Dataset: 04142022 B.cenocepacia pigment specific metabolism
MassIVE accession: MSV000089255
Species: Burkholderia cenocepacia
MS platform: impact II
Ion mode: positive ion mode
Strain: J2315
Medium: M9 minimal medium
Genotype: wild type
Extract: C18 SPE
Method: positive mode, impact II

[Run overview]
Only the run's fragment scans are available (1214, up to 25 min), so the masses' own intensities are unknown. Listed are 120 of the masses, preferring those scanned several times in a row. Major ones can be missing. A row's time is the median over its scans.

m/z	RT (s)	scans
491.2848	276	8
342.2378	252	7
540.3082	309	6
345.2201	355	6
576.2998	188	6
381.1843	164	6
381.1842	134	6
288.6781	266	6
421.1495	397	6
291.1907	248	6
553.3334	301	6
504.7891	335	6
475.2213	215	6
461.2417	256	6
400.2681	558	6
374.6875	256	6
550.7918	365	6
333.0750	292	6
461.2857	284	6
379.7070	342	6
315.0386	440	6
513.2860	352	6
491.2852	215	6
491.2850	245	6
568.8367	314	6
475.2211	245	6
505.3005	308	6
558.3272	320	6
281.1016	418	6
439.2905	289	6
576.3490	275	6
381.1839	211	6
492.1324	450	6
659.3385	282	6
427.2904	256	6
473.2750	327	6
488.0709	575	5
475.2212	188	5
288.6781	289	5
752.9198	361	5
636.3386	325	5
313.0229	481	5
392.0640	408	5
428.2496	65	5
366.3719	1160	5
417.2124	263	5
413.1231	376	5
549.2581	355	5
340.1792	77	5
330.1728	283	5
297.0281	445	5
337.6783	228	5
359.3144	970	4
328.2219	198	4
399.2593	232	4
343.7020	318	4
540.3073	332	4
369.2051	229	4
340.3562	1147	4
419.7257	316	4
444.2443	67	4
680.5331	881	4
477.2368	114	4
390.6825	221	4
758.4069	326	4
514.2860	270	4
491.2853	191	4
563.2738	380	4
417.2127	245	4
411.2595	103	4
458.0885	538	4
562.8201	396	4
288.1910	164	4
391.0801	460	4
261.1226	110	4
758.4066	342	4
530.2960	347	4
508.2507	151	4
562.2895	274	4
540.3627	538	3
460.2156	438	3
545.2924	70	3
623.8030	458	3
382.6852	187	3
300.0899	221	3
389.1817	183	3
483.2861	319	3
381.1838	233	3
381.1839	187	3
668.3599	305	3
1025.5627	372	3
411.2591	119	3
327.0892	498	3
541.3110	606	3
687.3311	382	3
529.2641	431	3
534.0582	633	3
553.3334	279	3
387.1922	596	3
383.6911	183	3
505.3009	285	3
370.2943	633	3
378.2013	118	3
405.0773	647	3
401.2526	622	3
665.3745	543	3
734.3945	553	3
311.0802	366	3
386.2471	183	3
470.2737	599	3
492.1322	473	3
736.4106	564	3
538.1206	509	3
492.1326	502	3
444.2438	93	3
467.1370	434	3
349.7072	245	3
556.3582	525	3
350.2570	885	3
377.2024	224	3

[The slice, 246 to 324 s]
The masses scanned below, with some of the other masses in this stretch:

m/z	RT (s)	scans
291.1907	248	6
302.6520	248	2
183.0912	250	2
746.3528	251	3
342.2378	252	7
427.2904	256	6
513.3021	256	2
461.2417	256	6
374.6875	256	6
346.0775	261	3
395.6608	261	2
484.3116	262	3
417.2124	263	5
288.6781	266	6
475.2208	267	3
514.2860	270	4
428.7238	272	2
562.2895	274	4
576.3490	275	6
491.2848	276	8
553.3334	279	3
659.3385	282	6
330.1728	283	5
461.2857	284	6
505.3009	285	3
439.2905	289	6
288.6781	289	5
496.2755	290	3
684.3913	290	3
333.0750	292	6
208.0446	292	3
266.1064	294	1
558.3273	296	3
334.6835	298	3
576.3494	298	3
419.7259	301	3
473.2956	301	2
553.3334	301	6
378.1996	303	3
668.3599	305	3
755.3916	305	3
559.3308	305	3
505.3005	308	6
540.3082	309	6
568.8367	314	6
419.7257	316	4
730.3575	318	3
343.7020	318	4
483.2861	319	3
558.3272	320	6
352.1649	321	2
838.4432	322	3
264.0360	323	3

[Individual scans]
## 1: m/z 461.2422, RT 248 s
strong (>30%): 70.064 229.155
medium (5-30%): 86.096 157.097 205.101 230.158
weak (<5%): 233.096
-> Ion formula C20H37N4O6S+; adduct and structure open.

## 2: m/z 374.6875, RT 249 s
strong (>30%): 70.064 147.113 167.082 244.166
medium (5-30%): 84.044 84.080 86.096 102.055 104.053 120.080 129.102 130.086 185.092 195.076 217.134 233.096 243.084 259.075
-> Small ions: 147.113 C6H15N2O2+, 129.102 C6H13N2O+, 120.080 C8H10N+, 102.055 C4H8NO2+, 86.096 C5H12N+, 84.080 C5H10N+, 84.044 C4H6NO+.

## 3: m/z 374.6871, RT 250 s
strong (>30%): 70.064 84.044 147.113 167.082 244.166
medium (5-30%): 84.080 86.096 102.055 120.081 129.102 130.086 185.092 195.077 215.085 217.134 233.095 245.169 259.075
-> Small ions: 147.113 C6H15N2O2+, 130.086 C6H12NO2+, 129.102 C6H13N2O+, 120.081 C8H10N+, 102.055 C4H8NO2+, 86.096 C5H12N+, 84.080 C5H10N+, 84.044 C4H6NO+.

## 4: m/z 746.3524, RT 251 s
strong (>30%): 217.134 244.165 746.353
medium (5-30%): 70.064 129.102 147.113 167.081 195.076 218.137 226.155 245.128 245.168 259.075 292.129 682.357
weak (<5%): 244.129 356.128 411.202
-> Ion C35H52N7O9S+, likely [M+H]+ of C35H51N7O9S; structure open. (p = 0.88).
Possible structures for C35H51N7O9S [M+H]+ (probability):
CS(=O)CCC(NC(=O)C1CCC(=O)N1)C(=O)N1CCCC1C(=O)NC(Cc1ccccc1)C(=O)N1CCCC1C(=O)NC(CCCCN)C(=O)O (in silico), p=0.20
not listed, p=0.80
Fragment ions:
746.353: precursor
356.128: C16H18N7OS+
245.128: C14H17N2O2+
244.165: C11H22N3O3+
217.134: C13H17N2O+
195.076: C9H11N2O3+
167.081: C8H11N2O2+
147.113: C6H15N2O2+
129.102: C6H13N2O+
70.064: C4H8N+

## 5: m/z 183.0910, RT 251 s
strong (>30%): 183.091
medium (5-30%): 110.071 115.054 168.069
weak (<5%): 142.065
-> Tentatively Harman, Cc1nccc2c1[nH]c1ccccc12 (C12H10N2, [M+H]+). (p = 0.53).
Possible structures for C12H10N2 [M+H]+ (probability):
Harman, Cc1nccc2c1[nH]c1ccccc12, p=0.53
not listed, p=0.47
Fragment ions:
183.091: precursor
142.065: C10H8N+
115.054: C9H7+

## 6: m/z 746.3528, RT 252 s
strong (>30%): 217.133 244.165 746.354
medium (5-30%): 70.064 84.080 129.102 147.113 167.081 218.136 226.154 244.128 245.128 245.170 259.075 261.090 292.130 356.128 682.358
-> Ion C35H52N7O9S+, likely [M+H]+ of C35H51N7O9S; structure open. (p = 0.88). Likely class: Polypeptides.
Possible structures for C35H51N7O9S [M+H]+ (probability):
CS(=O)CCC(NC(=O)C1CCC(=O)N1)C(=O)N1CCCC1C(=O)NC(Cc1ccccc1)C(=O)N1CCCC1C(=O)NC(CCCCN)C(=O)O (in silico), p=0.20
not listed, p=0.80
Fragment ions:
746.354: precursor
356.128: C16H18N7OS+
292.130: C15H14N7+
245.128: C14H17N2O2+
244.165: C11H22N3O3+
244.128: C10H18N3O4+
226.154: C11H20N3O2+
217.133: C13H17N2O+
167.081: C8H11N2O2+
147.113: C6H15N2O2+
129.102: C6H13N2O+
84.080: C5H10N+
70.064: C4H8N+

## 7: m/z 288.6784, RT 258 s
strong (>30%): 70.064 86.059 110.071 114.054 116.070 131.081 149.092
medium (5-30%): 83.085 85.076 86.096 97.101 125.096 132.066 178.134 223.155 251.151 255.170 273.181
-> Small ions: 86.096 C5H12N+, 86.059 C4H8NO+, 85.076 C4H9N2+, 83.085 C6H11+.

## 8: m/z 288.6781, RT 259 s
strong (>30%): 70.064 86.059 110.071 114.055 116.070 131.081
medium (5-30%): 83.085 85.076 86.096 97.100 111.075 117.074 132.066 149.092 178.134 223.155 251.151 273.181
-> Small ions: 86.096 C5H12N+, 86.059 C4H8NO+, 85.076 C4H9N2+, 83.085 C6H11+, 70.064 C4H8N+.

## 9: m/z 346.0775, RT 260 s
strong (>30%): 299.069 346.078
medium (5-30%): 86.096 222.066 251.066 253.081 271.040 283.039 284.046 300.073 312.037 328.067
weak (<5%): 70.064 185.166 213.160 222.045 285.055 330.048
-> Mass differences fit H2O to 328.067. Small ions: 86.096 C5H12N+, 70.064 C4H8N+.

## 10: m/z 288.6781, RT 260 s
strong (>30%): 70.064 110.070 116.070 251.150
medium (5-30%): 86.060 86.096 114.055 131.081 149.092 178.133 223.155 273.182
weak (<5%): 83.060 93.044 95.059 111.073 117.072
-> Small ions: 86.096 C5H12N+, 86.060 C4H8NO+.

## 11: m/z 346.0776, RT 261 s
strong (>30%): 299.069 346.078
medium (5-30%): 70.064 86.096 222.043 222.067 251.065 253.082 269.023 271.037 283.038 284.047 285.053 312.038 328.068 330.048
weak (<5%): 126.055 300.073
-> Small ions: 86.096 C5H12N+, 70.064 C4H8N+.

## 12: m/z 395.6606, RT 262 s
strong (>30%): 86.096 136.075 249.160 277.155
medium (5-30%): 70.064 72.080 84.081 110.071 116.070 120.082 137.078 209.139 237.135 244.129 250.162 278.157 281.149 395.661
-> Small ions: 136.075 C8H10NO+, 116.070 C5H10NO2+, 110.071 C5H8N3+, 86.096 C5H12N+, 84.081 C5H10N+.

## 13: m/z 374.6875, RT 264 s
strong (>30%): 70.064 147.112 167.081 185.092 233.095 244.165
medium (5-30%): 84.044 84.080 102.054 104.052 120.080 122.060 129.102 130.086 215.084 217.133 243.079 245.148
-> Small ions: 167.081 C8H11N2O2+, 147.112 C6H15N2O2+, 130.086 C6H12NO2+, 129.102 C6H13N2O+, 122.060 C7H8NO+, 120.080 C8H10N+, 102.054 C4H8NO2+, 84.080 C5H10N+, 84.044 C4H6NO+.

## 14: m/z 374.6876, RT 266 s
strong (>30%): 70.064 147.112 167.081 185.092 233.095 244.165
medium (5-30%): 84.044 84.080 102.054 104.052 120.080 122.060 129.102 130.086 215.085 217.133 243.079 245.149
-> Small ions: 167.081 C8H11N2O2+, 147.112 C6H15N2O2+, 130.086 C6H12NO2+, 129.102 C6H13N2O+, 122.060 C7H8NO+, 120.080 C8H10N+, 102.054 C4H8NO2+, 84.080 C5H10N+, 84.044 C4H6NO+.

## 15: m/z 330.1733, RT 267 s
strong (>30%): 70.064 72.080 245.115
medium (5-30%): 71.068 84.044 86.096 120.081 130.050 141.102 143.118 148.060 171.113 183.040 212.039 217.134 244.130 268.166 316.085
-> Small ions: 148.060 C5H10NO4+, 141.102 C7H13N2O+, 86.096 C5H12N+, 84.044 C4H6NO+, 72.080 C4H10N+, 70.064 C4H8N+.

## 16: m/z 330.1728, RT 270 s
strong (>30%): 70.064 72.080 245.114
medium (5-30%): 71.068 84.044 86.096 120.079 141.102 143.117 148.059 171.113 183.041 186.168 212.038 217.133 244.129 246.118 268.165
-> Small ions: 171.113 C8H15N2O2+, 143.117 C7H15N2O+, 141.102 C7H13N2O+, 86.096 C5H12N+, 84.044 C4H6NO+, 72.080 C4H10N+.

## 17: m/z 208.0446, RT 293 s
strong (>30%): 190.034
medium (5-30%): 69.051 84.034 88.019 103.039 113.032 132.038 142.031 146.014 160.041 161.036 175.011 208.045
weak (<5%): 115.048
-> Ion formula probably C7H14NO2S2+. (p = 0.61).
Possible structures for C7H13NO2S2 [M+H]+ (probability):
CSC(=NCCCC(=O)O)SC (in silico), p=0.17
not listed, p=0.83
Fragment ions:
208.045: precursor
190.034: C7H12NOS2+
142.031: C6H8NOS+

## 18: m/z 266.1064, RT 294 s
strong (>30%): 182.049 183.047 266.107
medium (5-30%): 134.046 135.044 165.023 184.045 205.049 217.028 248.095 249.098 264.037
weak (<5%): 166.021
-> Likely CSc1nc(NCC=C(C)CO)c2[nH]cnc2n1 (C11H15N5OS, [M+H]+). A better scan would help confirm this. (p = 0.71).
Possible structures for C11H15N5OS [M+H]+ (probability):
CSc1nc(NCC=C(C)CO)c2[nH]cnc2n1, p=0.71
not listed, p=0.29
Fragment ions:
266.107: precursor
248.095: C11H14N5S+
182.049: C6H8N5S+ (*Nc1nc(SC)nc2nc[nH]c12)
165.023: C6H5N4S+ (*c1nc(SC)nc2nc[nH]c12)
134.046: C5H4N5+

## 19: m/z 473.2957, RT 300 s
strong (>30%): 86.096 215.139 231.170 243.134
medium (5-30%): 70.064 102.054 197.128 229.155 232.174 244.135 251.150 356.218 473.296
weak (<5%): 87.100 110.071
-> Ion C22H41N4O7+, likely [M+H]+ of C22H40N4O7; structure open. (p = 0.71).
Fragment ions:
473.296: precursor
251.150: C12H19N4O2+
243.134: C11H19N2O4+
231.170: C11H23N2O3+
229.155: C11H21N2O3+
197.128: C10H17N2O2+
110.071: C5H8N3+
102.054: C4H8NO2+
86.096: C5H12N+

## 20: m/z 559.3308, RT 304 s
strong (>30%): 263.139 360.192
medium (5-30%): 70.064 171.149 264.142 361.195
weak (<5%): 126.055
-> Tentatively CC(C)C(N)C(=O)NC(C(=O)N1CCCC1C(=O)N1CCCC1C(=O)NC(Cc1ccccc1)C(=O)O)C(C)C or a related isomer (C29H43N5O6, [M+H]+). (p = 0.70) Likely class: Polypeptides. The selected precursor is its M+1 isotope peak.

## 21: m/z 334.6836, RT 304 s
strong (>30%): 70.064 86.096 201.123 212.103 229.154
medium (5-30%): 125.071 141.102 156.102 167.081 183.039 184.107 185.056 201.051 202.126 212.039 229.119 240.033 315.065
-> Small ions: 125.071 C6H9N2O+, 86.096 C5H12N+.

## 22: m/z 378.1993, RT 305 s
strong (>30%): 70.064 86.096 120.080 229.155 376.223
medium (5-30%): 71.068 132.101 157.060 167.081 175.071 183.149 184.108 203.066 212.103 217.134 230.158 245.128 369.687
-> Small ions: 167.081 C8H11N2O2+, 157.060 C6H9N2O3+, 132.101 C6H14NO2+, 120.080 C8H10N+, 86.096 C5H12N+.

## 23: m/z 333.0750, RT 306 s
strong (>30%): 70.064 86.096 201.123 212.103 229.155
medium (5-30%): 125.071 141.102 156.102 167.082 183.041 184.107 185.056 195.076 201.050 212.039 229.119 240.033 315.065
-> Mass differences fit H2O to 315.065. Small ions: 156.102 C8H14NO2+, 141.102 C7H13N2O+, 125.071 C6H9N2O+, 86.096 C5H12N+.

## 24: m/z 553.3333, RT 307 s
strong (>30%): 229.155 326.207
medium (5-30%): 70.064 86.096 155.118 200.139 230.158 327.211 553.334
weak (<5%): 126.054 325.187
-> Tentatively CCC(C)C(NC(=O)C(N)CC(N)=O)C(=O)N1CCCC1C(=O)N1CCCC1C(=O)NC(CC(C)C)C(=O)O or a related isomer (C26H44N6O7, [M+H]+). (p = 0.53).
Fragment ions:
553.334: precursor
326.207: C18H30O5+•
229.155: C11H21N2O3+
200.139: C9H18N3O2+
155.118: C8H15N2O+
126.054: C6H8NO2+
86.096: C5H12N+
70.064: C4H8N+

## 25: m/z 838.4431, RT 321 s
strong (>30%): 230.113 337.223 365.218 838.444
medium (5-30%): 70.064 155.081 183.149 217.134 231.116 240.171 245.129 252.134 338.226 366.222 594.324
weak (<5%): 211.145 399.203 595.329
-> Tentatively CCC(C)C(NC(=O)C1CCCN1C(=O)CNC(=O)C1CCCN1C(=O)C(Cc1ccccc1)NC(=O)C1CCCN1)C(=O)N1CCCC1C(=O)NC(CC(N)=O)C(=O)O or a related isomer (C41H59N9O10, [M+H]+). (p = 0.50). Likely class: Peptidomimetics.
Fragment ions:
838.444: precursor
399.203: C22H23N8+
365.218: C19H25N8+
337.223: C19H31NO4+•
240.171: C12H22N3O2+
183.149: C10H19N2O+
155.081: C7H11N2O2+
70.064: C4H8N+

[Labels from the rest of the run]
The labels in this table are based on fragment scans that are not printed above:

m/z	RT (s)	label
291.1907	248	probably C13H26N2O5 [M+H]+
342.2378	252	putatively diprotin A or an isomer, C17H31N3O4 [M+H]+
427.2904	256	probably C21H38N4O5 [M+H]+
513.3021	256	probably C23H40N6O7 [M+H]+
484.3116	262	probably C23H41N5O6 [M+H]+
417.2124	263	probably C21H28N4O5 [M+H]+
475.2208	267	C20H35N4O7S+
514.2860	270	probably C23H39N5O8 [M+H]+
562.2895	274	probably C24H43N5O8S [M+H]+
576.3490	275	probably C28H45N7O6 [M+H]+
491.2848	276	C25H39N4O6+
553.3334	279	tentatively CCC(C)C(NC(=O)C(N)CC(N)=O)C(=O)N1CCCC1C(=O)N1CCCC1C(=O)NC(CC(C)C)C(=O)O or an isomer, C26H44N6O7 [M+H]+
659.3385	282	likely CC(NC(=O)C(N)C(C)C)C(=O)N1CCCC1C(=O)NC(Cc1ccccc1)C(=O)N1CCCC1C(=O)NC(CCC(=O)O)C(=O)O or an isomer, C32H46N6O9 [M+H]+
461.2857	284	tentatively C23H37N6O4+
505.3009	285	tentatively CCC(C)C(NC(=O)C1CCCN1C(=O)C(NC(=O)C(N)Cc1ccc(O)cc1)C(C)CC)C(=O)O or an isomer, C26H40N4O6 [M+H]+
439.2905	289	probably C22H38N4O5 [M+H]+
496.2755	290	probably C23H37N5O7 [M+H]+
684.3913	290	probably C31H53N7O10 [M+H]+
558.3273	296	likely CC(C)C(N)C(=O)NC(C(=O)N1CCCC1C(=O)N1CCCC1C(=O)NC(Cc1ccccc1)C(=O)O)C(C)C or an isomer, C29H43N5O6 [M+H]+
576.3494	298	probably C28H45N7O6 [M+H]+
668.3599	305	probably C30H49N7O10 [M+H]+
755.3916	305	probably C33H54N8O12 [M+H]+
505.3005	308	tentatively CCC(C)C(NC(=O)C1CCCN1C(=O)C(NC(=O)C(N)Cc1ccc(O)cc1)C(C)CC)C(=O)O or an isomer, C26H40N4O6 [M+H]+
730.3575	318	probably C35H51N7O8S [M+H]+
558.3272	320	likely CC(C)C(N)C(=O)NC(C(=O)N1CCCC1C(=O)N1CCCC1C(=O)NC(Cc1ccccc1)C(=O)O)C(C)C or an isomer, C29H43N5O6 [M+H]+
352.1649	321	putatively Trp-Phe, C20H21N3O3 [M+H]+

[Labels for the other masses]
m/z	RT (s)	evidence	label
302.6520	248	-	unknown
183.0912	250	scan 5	tentatively Harman, C12H10N2 [M+H]+
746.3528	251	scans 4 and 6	probably C35H51N7O9S [M+H]+
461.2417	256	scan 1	probably C20H37N4O6S+
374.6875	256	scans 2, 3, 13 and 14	unknown
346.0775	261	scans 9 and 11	unknown
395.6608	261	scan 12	unknown
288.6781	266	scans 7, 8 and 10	unknown
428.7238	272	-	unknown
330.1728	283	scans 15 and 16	unknown
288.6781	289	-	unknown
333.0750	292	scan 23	unknown
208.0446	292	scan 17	tentatively C7H14NO2S2+
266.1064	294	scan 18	likely CSc1nc(NCC=C(C)CO)c2[nH]cnc2n1, C11H15N5OS [M+H]+
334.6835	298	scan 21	unknown
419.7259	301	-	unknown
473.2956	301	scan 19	probably C22H40N4O7 [M+H]+
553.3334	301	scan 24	tentatively CCC(C)C(NC(=O)C(N)CC(N)=O)C(=O)N1CCCC1C(=O)N1CCCC1C(=O)NC(CC(C)C)C(=O)O or an isomer, C26H44N6O7 [M+H]+
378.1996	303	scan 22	unknown
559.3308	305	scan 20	perhaps an isotope peak of C29H44N5O6+
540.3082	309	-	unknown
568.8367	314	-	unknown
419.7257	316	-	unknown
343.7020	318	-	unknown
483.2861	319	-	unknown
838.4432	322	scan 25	tentatively CCC(C)C(NC(=O)C1CCCN1C(=O)CNC(=O)C1CCCN1C(=O)C(Cc1ccccc1)NC(=O)C1CCCN1)C(=O)N1CCCC1C(=O)NC(CC(N)=O)C(=O)O or an isomer, C41H59N9O10 [M+H]+
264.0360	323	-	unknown